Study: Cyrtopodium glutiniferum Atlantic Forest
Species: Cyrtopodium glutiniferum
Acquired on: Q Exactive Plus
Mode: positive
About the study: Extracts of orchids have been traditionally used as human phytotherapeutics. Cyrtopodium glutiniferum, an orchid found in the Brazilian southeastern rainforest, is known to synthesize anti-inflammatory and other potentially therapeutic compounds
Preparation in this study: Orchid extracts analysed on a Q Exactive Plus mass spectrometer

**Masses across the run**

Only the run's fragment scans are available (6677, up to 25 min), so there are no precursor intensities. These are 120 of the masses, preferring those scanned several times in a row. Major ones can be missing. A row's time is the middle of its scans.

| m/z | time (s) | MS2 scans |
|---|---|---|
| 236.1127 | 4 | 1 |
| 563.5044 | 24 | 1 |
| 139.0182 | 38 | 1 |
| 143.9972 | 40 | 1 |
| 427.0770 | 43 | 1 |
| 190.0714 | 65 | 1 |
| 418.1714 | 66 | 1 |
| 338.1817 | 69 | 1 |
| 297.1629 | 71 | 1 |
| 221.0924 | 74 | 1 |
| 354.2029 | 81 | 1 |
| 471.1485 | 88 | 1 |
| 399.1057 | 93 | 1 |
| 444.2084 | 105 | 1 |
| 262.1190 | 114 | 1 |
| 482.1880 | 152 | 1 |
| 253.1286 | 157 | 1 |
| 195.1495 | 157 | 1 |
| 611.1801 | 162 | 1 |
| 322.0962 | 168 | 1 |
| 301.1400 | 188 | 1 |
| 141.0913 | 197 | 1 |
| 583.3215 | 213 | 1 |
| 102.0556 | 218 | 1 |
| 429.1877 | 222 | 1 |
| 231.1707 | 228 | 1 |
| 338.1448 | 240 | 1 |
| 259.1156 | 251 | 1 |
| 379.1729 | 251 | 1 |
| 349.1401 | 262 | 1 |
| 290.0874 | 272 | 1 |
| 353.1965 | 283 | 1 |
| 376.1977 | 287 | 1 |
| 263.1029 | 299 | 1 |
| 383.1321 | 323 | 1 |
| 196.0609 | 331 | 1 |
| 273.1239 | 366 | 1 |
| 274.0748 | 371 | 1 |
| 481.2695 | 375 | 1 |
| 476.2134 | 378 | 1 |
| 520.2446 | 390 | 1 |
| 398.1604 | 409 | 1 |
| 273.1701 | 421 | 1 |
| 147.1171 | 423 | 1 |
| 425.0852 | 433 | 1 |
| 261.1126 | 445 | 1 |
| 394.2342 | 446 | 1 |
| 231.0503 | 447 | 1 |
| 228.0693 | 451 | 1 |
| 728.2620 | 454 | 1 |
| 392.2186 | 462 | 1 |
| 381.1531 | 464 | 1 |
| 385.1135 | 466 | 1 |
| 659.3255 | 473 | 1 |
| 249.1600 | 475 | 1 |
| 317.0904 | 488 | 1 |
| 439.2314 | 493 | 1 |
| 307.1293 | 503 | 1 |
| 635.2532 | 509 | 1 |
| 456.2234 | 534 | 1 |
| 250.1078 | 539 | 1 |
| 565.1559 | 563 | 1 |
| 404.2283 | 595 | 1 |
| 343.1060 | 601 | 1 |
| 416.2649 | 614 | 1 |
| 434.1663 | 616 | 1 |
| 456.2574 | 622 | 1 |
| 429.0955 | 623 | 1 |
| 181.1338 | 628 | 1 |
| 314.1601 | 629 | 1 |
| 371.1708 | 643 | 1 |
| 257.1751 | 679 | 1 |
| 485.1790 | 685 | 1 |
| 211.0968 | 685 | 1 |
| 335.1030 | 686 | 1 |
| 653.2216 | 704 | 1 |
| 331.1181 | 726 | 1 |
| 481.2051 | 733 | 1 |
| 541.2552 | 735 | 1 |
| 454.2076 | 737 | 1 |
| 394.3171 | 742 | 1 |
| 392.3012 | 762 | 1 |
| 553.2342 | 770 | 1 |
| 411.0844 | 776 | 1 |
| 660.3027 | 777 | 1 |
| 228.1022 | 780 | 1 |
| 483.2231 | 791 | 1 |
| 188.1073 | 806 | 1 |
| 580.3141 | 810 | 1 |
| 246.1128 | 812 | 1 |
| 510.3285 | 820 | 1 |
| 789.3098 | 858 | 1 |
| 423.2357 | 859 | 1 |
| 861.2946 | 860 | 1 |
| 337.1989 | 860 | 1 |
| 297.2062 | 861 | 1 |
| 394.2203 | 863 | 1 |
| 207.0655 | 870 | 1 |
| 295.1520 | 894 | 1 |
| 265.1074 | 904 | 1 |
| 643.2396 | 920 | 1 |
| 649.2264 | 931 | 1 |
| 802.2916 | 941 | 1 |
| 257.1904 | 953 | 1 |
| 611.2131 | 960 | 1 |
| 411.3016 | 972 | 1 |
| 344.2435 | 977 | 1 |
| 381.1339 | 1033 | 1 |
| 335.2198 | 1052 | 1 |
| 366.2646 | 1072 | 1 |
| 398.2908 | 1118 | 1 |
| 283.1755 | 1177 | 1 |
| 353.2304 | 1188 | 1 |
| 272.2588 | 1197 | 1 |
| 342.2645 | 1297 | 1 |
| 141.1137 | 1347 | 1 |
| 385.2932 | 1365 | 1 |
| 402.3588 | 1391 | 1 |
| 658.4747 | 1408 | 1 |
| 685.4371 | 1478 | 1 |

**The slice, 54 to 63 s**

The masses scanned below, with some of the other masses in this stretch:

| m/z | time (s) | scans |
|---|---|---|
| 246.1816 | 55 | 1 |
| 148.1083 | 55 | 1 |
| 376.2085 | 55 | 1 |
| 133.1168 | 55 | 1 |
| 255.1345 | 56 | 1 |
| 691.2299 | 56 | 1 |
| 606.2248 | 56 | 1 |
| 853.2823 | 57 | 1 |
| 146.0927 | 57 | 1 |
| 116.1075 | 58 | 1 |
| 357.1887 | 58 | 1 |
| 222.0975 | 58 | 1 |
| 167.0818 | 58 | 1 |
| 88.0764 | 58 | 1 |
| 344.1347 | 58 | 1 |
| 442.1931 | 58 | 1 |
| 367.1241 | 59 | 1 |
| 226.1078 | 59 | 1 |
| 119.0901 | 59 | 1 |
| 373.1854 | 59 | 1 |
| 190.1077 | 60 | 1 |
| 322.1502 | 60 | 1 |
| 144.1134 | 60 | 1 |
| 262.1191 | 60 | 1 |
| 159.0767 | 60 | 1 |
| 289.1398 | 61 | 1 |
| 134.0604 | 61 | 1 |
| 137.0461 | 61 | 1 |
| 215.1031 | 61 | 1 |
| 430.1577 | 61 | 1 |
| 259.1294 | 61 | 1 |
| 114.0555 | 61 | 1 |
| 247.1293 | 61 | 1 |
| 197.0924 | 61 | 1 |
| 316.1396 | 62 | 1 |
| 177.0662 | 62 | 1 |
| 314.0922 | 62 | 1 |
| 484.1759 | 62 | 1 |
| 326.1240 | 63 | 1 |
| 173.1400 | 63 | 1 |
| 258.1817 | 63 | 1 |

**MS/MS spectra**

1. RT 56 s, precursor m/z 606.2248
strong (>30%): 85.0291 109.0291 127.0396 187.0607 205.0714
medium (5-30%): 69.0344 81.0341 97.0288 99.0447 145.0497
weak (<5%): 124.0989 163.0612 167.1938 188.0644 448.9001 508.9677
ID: Ion C22H40NO18+, likely [M+NH4]+ of C22H36O18; structure open. (p = 0.98).
Peaks: 205.0714 C8H13O6+; 187.0607 C8H11O5+; 163.0612 C6H11O5+; 145.0497 C6H9O4+; 127.0396 C6H7O3+; 109.0291 C6H5O2+; 99.0447 C5H7O2+; 97.0288 C5H5O2+; 85.0291 C4H5O2+; 81.0341 C5H5O+; 69.0344 C4H5O+

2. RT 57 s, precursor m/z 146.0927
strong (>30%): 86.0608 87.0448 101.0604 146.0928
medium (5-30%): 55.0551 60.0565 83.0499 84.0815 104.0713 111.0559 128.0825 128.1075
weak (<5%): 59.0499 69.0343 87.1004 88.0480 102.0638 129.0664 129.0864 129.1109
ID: Tentative: 4-guanidinobutanoic acid (C5H11N3O2, [M+H]+), C(=N)(N)NCCCC(=O)O, or a close isomer.
Peaks: 146.0928 C5H12N3O2+ (precursor); 129.0664 C5H9N2O2+ loss of NH3; 128.0825 C5H10N3O+ loss of H2O; 111.0559 C5H7N2O+ loss of H2O + NH3; 104.0713 C4H10NO2+ loss of CH2N2; 87.0448 C4H7O2+ loss of CH5N3; 86.0608 C4H8NO+ loss of CH4N2O; 69.0343 C4H5O+ loss of CH7N3O

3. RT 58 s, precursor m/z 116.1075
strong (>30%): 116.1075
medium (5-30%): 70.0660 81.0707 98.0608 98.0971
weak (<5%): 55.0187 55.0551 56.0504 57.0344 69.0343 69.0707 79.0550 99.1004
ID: Ion formula C6H14NO+; adduct and structure open. (p = 1.00).
Peaks: 116.1075 C6H14NO+ (precursor); 98.0971 C6H12N+ loss of H2O; 81.0707 C6H9+ loss of H2O + NH3; 70.0660 C4H8N+ loss of C2H6O; 56.0504 C3H6N+ loss of C3H8O; 55.0551 C4H7+ loss of C2H7NO; 55.0187 C3H3O+

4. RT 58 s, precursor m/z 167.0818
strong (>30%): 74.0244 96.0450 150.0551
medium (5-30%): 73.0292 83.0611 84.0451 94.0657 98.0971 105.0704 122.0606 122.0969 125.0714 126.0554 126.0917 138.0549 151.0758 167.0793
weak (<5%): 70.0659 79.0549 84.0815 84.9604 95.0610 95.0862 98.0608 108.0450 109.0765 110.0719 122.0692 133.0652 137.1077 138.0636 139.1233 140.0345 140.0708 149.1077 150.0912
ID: Ion formula C8H11N2O2+; adduct and structure open. (p = 0.99).
Peaks: 150.0551 C8H8NO2+ loss of NH3; 138.0549 C7H8NO2+ loss of CH3N; 126.0554 C6H8NO2+ loss of C2H3N; 125.0714 C6H9N2O+ loss of C2H2O; 122.0606 C7H8NO+ loss of CH3NO; 96.0450 C5H6NO+ loss of C3H5NO; 94.0657 C6H8N+ loss of C2H3NO2; 84.0815 C5H10N+ loss of C3HNO2; 84.0451 C4H6NO+ loss of C4H5NO; 83.0611 C4H7N2+ loss of C4H4O2; 74.0244 C2H4NO2+ loss of C6H7N; 73.0292 C3H5O2+ loss of C5H6N2

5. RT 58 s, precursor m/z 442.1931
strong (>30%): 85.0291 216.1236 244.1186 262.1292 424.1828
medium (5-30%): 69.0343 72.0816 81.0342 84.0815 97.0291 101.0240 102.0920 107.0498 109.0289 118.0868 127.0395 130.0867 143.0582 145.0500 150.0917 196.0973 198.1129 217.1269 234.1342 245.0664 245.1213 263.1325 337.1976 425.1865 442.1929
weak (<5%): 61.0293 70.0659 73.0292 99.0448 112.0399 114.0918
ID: Ion formula C17H32NO12+; adduct and structure open. (p = 1.00).
Peaks: 442.1929 C17H32NO12+ (precursor); 424.1828 C17H30NO11+ loss of H2O; 262.1292 C11H20NO6+; 244.1186 C11H18NO5+; 234.1342 C10H20NO5+; 216.1236 C10H18NO4+; 198.1129 C10H16NO3+; 196.0973 C10H14NO3+; 150.0917 C9H12NO+; 145.0500 C6H9O4+; 130.0867 C6H12NO2+; 127.0395 C6H7O3+; 118.0868 C5H12NO2+; 114.0918 C6H12NO+; 109.0289 C6H5O2+; 107.0498 C7H7O+; 102.0920 C5H12NO+; 101.0240 C4H5O3+; 99.0448 C5H7O2+; 97.0291 C5H5O2+; 85.0291 C4H5O2+; 84.0815 C5H10N+; 81.0342 C5H5O+; 72.0816 C4H10N+; 70.0659 C4H8N+; 69.0343 C4H5O+

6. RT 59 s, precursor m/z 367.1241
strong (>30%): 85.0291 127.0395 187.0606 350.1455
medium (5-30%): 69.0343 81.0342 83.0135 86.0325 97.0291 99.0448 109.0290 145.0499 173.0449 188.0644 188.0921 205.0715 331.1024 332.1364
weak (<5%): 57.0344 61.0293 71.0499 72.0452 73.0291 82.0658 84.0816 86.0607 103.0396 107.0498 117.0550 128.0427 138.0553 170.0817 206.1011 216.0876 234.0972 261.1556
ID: Ion C14H23O11+, likely [M+H]+ of C14H22O11; structure open. (p = 0.78).
Peaks: 205.0715 C8H13O6+; 187.0606 C8H11O5+; 173.0449 C7H9O5+; 145.0499 C6H9O4+; 127.0395 C6H7O3+; 109.0290 C6H5O2+; 107.0498 C7H7O+; 99.0448 C5H7O2+; 97.0291 C5H5O2+; 85.0291 C4H5O2+; 83.0135 C4H3O2+; 81.0342 C5H5O+; 69.0343 C4H5O+; 61.0293 C2H5O2+

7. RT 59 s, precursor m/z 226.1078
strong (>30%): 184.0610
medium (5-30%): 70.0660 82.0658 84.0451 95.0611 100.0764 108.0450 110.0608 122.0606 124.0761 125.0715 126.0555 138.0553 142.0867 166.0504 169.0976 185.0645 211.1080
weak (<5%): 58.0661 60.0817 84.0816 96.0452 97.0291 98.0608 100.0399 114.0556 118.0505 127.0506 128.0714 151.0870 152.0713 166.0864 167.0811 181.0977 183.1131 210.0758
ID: Ion C11H16NO4+, likely [M+H]+ of C11H15NO4; structure open. (p = 0.83).
Peaks: 184.0610 C8H10NO4+ loss of C3H6; 166.0504 C8H8NO3+ loss of C3H8O; 142.0867 C7H12NO2+ loss of C4H4O2; 138.0553 C7H8NO2+ loss of C4H8O2; 126.0555 C6H8NO2+; 124.0761 C7H10NO+; 122.0606 C7H8NO+; 118.0505 C4H8NO3+; 110.0608 C6H8NO+; 108.0450 C6H6NO+; 100.0764 C5H10NO+; 84.0451 C4H6NO+; 82.0658 C5H8N+; 70.0660 C4H8N+; 60.0817 C3H10N+

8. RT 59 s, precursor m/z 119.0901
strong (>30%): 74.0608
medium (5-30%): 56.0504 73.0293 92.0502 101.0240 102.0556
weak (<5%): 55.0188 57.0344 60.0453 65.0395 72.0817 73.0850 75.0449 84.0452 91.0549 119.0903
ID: No confident formula. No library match.

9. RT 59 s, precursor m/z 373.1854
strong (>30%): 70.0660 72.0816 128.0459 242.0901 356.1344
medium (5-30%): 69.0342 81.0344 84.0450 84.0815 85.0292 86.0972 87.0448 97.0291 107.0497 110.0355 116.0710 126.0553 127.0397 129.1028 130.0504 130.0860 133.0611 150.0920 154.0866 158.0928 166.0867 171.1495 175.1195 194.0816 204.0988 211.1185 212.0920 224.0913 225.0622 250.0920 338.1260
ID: Low-mass fragments fit 158.0928 C6H12N3O2+, 150.0920 C9H12NO+, 130.0504 C5H8NO3+, 129.1028 C6H13N2O+, 127.0397 C6H7O3+, 126.0553 C6H8NO2+, 116.0710 C5H10NO2+, 110.0355 C4H4N3O+, 107.0497 C7H7O+, 97.0291 C5H5O2+, 87.0448 C4H7O2+, 86.0972 C5H12N+, 85.0292 C4H5O2+, 84.0815 C5H10N+, 84.0450 C4H6NO+, 81.0344 C5H5O+, 72.0816 C4H10N+, 70.0660 C4H8N+, 69.0342 C4H5O+. No confident formula. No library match.

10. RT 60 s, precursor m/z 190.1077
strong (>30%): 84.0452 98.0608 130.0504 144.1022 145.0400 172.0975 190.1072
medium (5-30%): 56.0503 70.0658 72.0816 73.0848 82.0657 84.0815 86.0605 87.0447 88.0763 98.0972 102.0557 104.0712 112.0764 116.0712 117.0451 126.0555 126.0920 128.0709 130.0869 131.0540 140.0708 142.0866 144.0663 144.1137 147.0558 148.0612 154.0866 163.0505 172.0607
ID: Ion formula C8H16NO4+; adduct and structure open. (p = 1.00). Class: Carboxylic acids and derivatives.
Peaks: 190.1072 C8H16NO4+ (precursor); 172.0975 C8H14NO3+ loss of H2O; 154.0866 C8H12NO2+ loss of 2 H2O; 148.0612 C5H10NO4+ loss of C3H6; 144.1022 C7H14NO2+ loss of CH2O2; 144.0663 C6H10NO3+ loss of C2H6O; 142.0866 C7H12NO2+ loss of CH4O2; 140.0708 C7H10NO2+; 130.0869 C6H12NO2+ loss of C2H4O2; 130.0504 C5H8NO3+ loss of C3H8O; 128.0709 C6H10NO2+ loss of C2H6O2; 126.0920 C7H12NO+ loss of CH2O2 + H2O; 126.0555 C6H8NO2+; 116.0712 C5H10NO2+ loss of C3H6O2; 112.0764 C6H10NO+ loss of C2H6O3; 104.0712 C4H10NO2+ loss of C4H6O2; 102.0557 C4H8NO2+ loss of C4H8O2; 98.0972 C6H12N+ loss of C2H4O4; 98.0608 C5H8NO+ loss of C3H8O3; 88.0763 C4H10NO+; 87.0447 C4H7O2+; 86.0605 C4H8NO+; 84.0815 C5H10N+; 84.0452 C4H6NO+; 82.0657 C5H8N+; 72.0816 C4H10N+; 70.0658 C4H8N+; 56.0503 C3H6N+

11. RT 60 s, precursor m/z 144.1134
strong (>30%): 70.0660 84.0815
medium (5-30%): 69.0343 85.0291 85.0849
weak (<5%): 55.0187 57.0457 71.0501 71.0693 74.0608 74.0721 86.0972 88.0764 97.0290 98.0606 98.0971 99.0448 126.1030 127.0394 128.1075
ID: Ion C6H14N3O+, likely [M+H]+ of C6H13N3O; structure open. (p = 0.77).
Peaks: 86.0972 C5H12N+ loss of CH2N2O; 84.0815 C5H10N+ loss of CH4N2O; 71.0501 C4H7O+ loss of C2H7N3; 70.0660 C4H8N+ loss of C2H6N2O; 69.0343 C4H5O+ loss of C2H9N3

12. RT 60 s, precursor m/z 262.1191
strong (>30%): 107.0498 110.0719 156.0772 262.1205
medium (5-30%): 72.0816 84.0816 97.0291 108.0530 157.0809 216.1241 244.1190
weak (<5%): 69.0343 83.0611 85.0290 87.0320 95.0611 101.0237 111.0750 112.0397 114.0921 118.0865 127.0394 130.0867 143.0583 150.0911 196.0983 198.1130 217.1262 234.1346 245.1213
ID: Tentatively O=C(O)C(Cc1cnc[nH]1)NCc1ccc(O)cc1 (C13H15N3O3, [M+H]+). (p = 0.57).
Peaks: 262.1205 C13H16N3O3+ (precursor); 156.0772 C6H10N3O2+; 110.0719 C5H8N3+; 107.0498 C7H7O+; 97.0291 C5H5O2+; 95.0611 C5H7N2+; 84.0816 C5H10N+; 72.0816 C4H10N+
Structure candidates for C13H15N3O3 [M+H]+, most likely first: O=C(O)C(Cc1cnc[nH]1)NCc1ccc(O)cc1, p=0.57; O=C(O)C(Cc1cnc[nH]1)NCc1ccccc1O, p=0.09; not listed, p=0.34

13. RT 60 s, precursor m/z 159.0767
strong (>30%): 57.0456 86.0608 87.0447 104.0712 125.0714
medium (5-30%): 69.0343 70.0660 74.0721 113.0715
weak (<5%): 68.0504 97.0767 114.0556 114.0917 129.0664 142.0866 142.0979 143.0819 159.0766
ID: Ion formula C6H11N2O3+; adduct and structure open. (p = 0.98).
Peaks: 159.0766 C6H11N2O3+ (precursor); 113.0715 C5H9N2O+ loss of CH2O2; 104.0712 C4H10NO2+ loss of C2HNO; 87.0447 C4H7O2+ loss of C2H4N2O; 86.0608 C4H8NO+ loss of C2H3NO2; 70.0660 C4H8N+ loss of C2H3NO3; 69.0343 C4H5O+ loss of C2H6N2O2; 57.0456 C2H5N2+

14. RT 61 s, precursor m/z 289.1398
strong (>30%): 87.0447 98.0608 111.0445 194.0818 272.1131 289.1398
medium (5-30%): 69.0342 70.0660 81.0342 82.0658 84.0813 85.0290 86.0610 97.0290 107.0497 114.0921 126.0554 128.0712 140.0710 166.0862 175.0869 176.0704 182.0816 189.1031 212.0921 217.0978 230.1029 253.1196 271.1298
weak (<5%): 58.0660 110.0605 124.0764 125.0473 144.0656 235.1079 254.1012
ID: Ion formula C12H21N2O6+; adduct and structure open. (p = 0.98).
Peaks: 289.1398 C12H21N2O6+ (precursor); 271.1298 C12H19N2O5+ loss of H2O; 253.1196 C12H17N2O4+ loss of 2 H2O; 230.1029 C10H16NO5+ loss of C2H5NO; 217.0978 C12H13N2O2+; 212.0921 C10H14NO4+ loss of C2H7NO2; 194.0818 C10H12NO3+; 189.1031 C11H13N2O+; 182.0816 C9H12NO3+; 175.0869 C10H11N2O+; 166.0862 C9H12NO2+; 144.0656 C6H10NO3+; 140.0710 C7H10NO2+; 128.0712 C6H10NO2+; 126.0554 C6H8NO2+; 124.0764 C7H10NO+; 114.0921 C6H12NO+; 111.0445 C6H7O2+; 110.0605 C6H8NO+; 107.0497 C7H7O+; 98.0608 C5H8NO+; 97.0290 C5H5O2+; 87.0447 C4H7O2+; 86.0610 C4H8NO+; 85.0290 C4H5O2+; 84.0813 C5H10N+; 82.0658 C5H8N+; 81.0342 C5H5O+; 70.0660 C4H8N+; 69.0342 C4H5O+; 58.0660 C3H8N+

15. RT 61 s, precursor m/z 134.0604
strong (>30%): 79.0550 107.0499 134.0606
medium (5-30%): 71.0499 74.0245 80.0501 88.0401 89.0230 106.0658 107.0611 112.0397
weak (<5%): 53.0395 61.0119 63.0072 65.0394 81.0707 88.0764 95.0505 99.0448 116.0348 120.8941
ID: Ion formula C8H8NO+; adduct and structure open. (p = 1.00).
Peaks: 134.0606 C8H8NO+ (precursor); 107.0499 C7H7O+ loss of HCN; 106.0658 C7H8N+ loss of CO; 95.0505 C6H7O+ loss of C2HN; 80.0501 C5H6N+ loss of C3H2O; 79.0550 C6H7+ loss of C2HNO; 53.0395 C4H5+ loss of C4H3NO
Structure candidates for C8H9NO2 [M+H-H2O]+, most likely first: 1,2,3,6-Tetrahydrophthalimide, O=C1NC(=O)C2CC=CCC12, p=0.31; Phenylglycine, NC(C(=O)O)c1ccccc1, p=0.04; not listed, p=0.65

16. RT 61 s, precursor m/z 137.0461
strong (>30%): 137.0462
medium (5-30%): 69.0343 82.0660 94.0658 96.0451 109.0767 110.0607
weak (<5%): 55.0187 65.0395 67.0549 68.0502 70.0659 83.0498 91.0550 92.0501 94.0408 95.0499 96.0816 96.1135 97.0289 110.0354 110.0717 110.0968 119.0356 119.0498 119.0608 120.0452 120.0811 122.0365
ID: Ion C5H5N4O+, likely [M+H]+ of C5H4N4O; structure open.

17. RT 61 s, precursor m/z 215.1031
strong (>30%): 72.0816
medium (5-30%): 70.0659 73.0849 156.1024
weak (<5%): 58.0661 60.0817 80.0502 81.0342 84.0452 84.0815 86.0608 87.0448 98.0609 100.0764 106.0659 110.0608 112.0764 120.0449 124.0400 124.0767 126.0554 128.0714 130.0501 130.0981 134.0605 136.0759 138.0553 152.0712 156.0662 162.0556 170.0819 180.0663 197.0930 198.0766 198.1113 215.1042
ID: Ion formula C9H15N2O4+; adduct and structure open. (p = 0.99).
Peaks: 215.1042 C9H15N2O4+ (precursor); 156.1024 C8H14NO2+ loss of CHNO2; 134.0605 C8H8NO+; 72.0816 C4H10N+; 70.0659 C4H8N+

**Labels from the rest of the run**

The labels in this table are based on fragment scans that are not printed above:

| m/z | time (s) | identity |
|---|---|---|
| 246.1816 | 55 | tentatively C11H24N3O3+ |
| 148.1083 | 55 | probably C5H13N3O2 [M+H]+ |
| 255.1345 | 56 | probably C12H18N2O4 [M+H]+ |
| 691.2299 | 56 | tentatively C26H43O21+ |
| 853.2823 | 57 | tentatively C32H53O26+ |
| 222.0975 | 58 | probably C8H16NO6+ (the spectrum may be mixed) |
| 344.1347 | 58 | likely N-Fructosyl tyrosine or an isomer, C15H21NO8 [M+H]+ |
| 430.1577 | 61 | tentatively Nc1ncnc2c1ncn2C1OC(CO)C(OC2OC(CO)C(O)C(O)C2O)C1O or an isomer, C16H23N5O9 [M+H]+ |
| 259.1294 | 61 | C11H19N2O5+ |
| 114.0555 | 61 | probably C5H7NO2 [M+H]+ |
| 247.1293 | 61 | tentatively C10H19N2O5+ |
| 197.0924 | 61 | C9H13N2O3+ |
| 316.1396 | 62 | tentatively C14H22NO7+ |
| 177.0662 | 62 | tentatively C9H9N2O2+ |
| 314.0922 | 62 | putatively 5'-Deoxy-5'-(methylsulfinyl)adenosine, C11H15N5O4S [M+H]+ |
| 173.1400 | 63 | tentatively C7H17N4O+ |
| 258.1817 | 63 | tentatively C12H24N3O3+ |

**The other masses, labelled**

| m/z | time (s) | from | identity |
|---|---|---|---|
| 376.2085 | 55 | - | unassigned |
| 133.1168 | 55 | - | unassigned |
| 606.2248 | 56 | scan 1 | probably C22H36O18 [M+NH4]+ |
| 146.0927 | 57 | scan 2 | tentatively 4-guanidinobutanoic acid or an isomer, C5H11N3O2 [M+H]+ |
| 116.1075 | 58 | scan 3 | C6H14NO+ |
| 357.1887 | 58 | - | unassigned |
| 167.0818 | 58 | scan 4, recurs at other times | C8H11N2O2+ (perhaps background, or a peak's tail) |
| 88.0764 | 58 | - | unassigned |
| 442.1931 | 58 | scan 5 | C17H32NO12+ |
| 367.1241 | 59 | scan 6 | probably C14H22O11 [M+H]+ |
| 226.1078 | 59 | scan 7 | probably C11H15NO4 [M+H]+ |
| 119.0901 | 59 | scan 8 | unassigned |
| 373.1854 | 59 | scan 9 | unassigned |
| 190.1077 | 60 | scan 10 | C8H16NO4+ |
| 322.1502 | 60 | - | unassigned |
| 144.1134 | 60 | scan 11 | probably C6H13N3O [M+H]+ |
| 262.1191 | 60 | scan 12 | tentatively O=C(O)C(Cc1cnc[nH]1)NCc1ccc(O)cc1, C13H15N3O3 [M+H]+ |
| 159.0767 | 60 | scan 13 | C6H11N2O3+ |
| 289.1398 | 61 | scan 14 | C12H21N2O6+ |
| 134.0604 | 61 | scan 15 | C8H8NO+ |
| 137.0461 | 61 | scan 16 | probably C5H4N4O [M+H]+ |
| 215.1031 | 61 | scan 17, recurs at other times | C9H15N2O4+ (perhaps background, or a peak's tail) |
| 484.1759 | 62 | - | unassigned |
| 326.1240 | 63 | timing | probably [M+H-H2O]+ of the molecule that gives 344.1347 (likely N-Fructosyl tyrosine or an isomer) |

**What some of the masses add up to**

- At 58 s, 2 masses probably come from one molecule, likely N-Fructosyl tyrosine or an isomer (C15H21NO8): 344.1347 [M+H]+ and 326.1240 [M+H-H2O]+.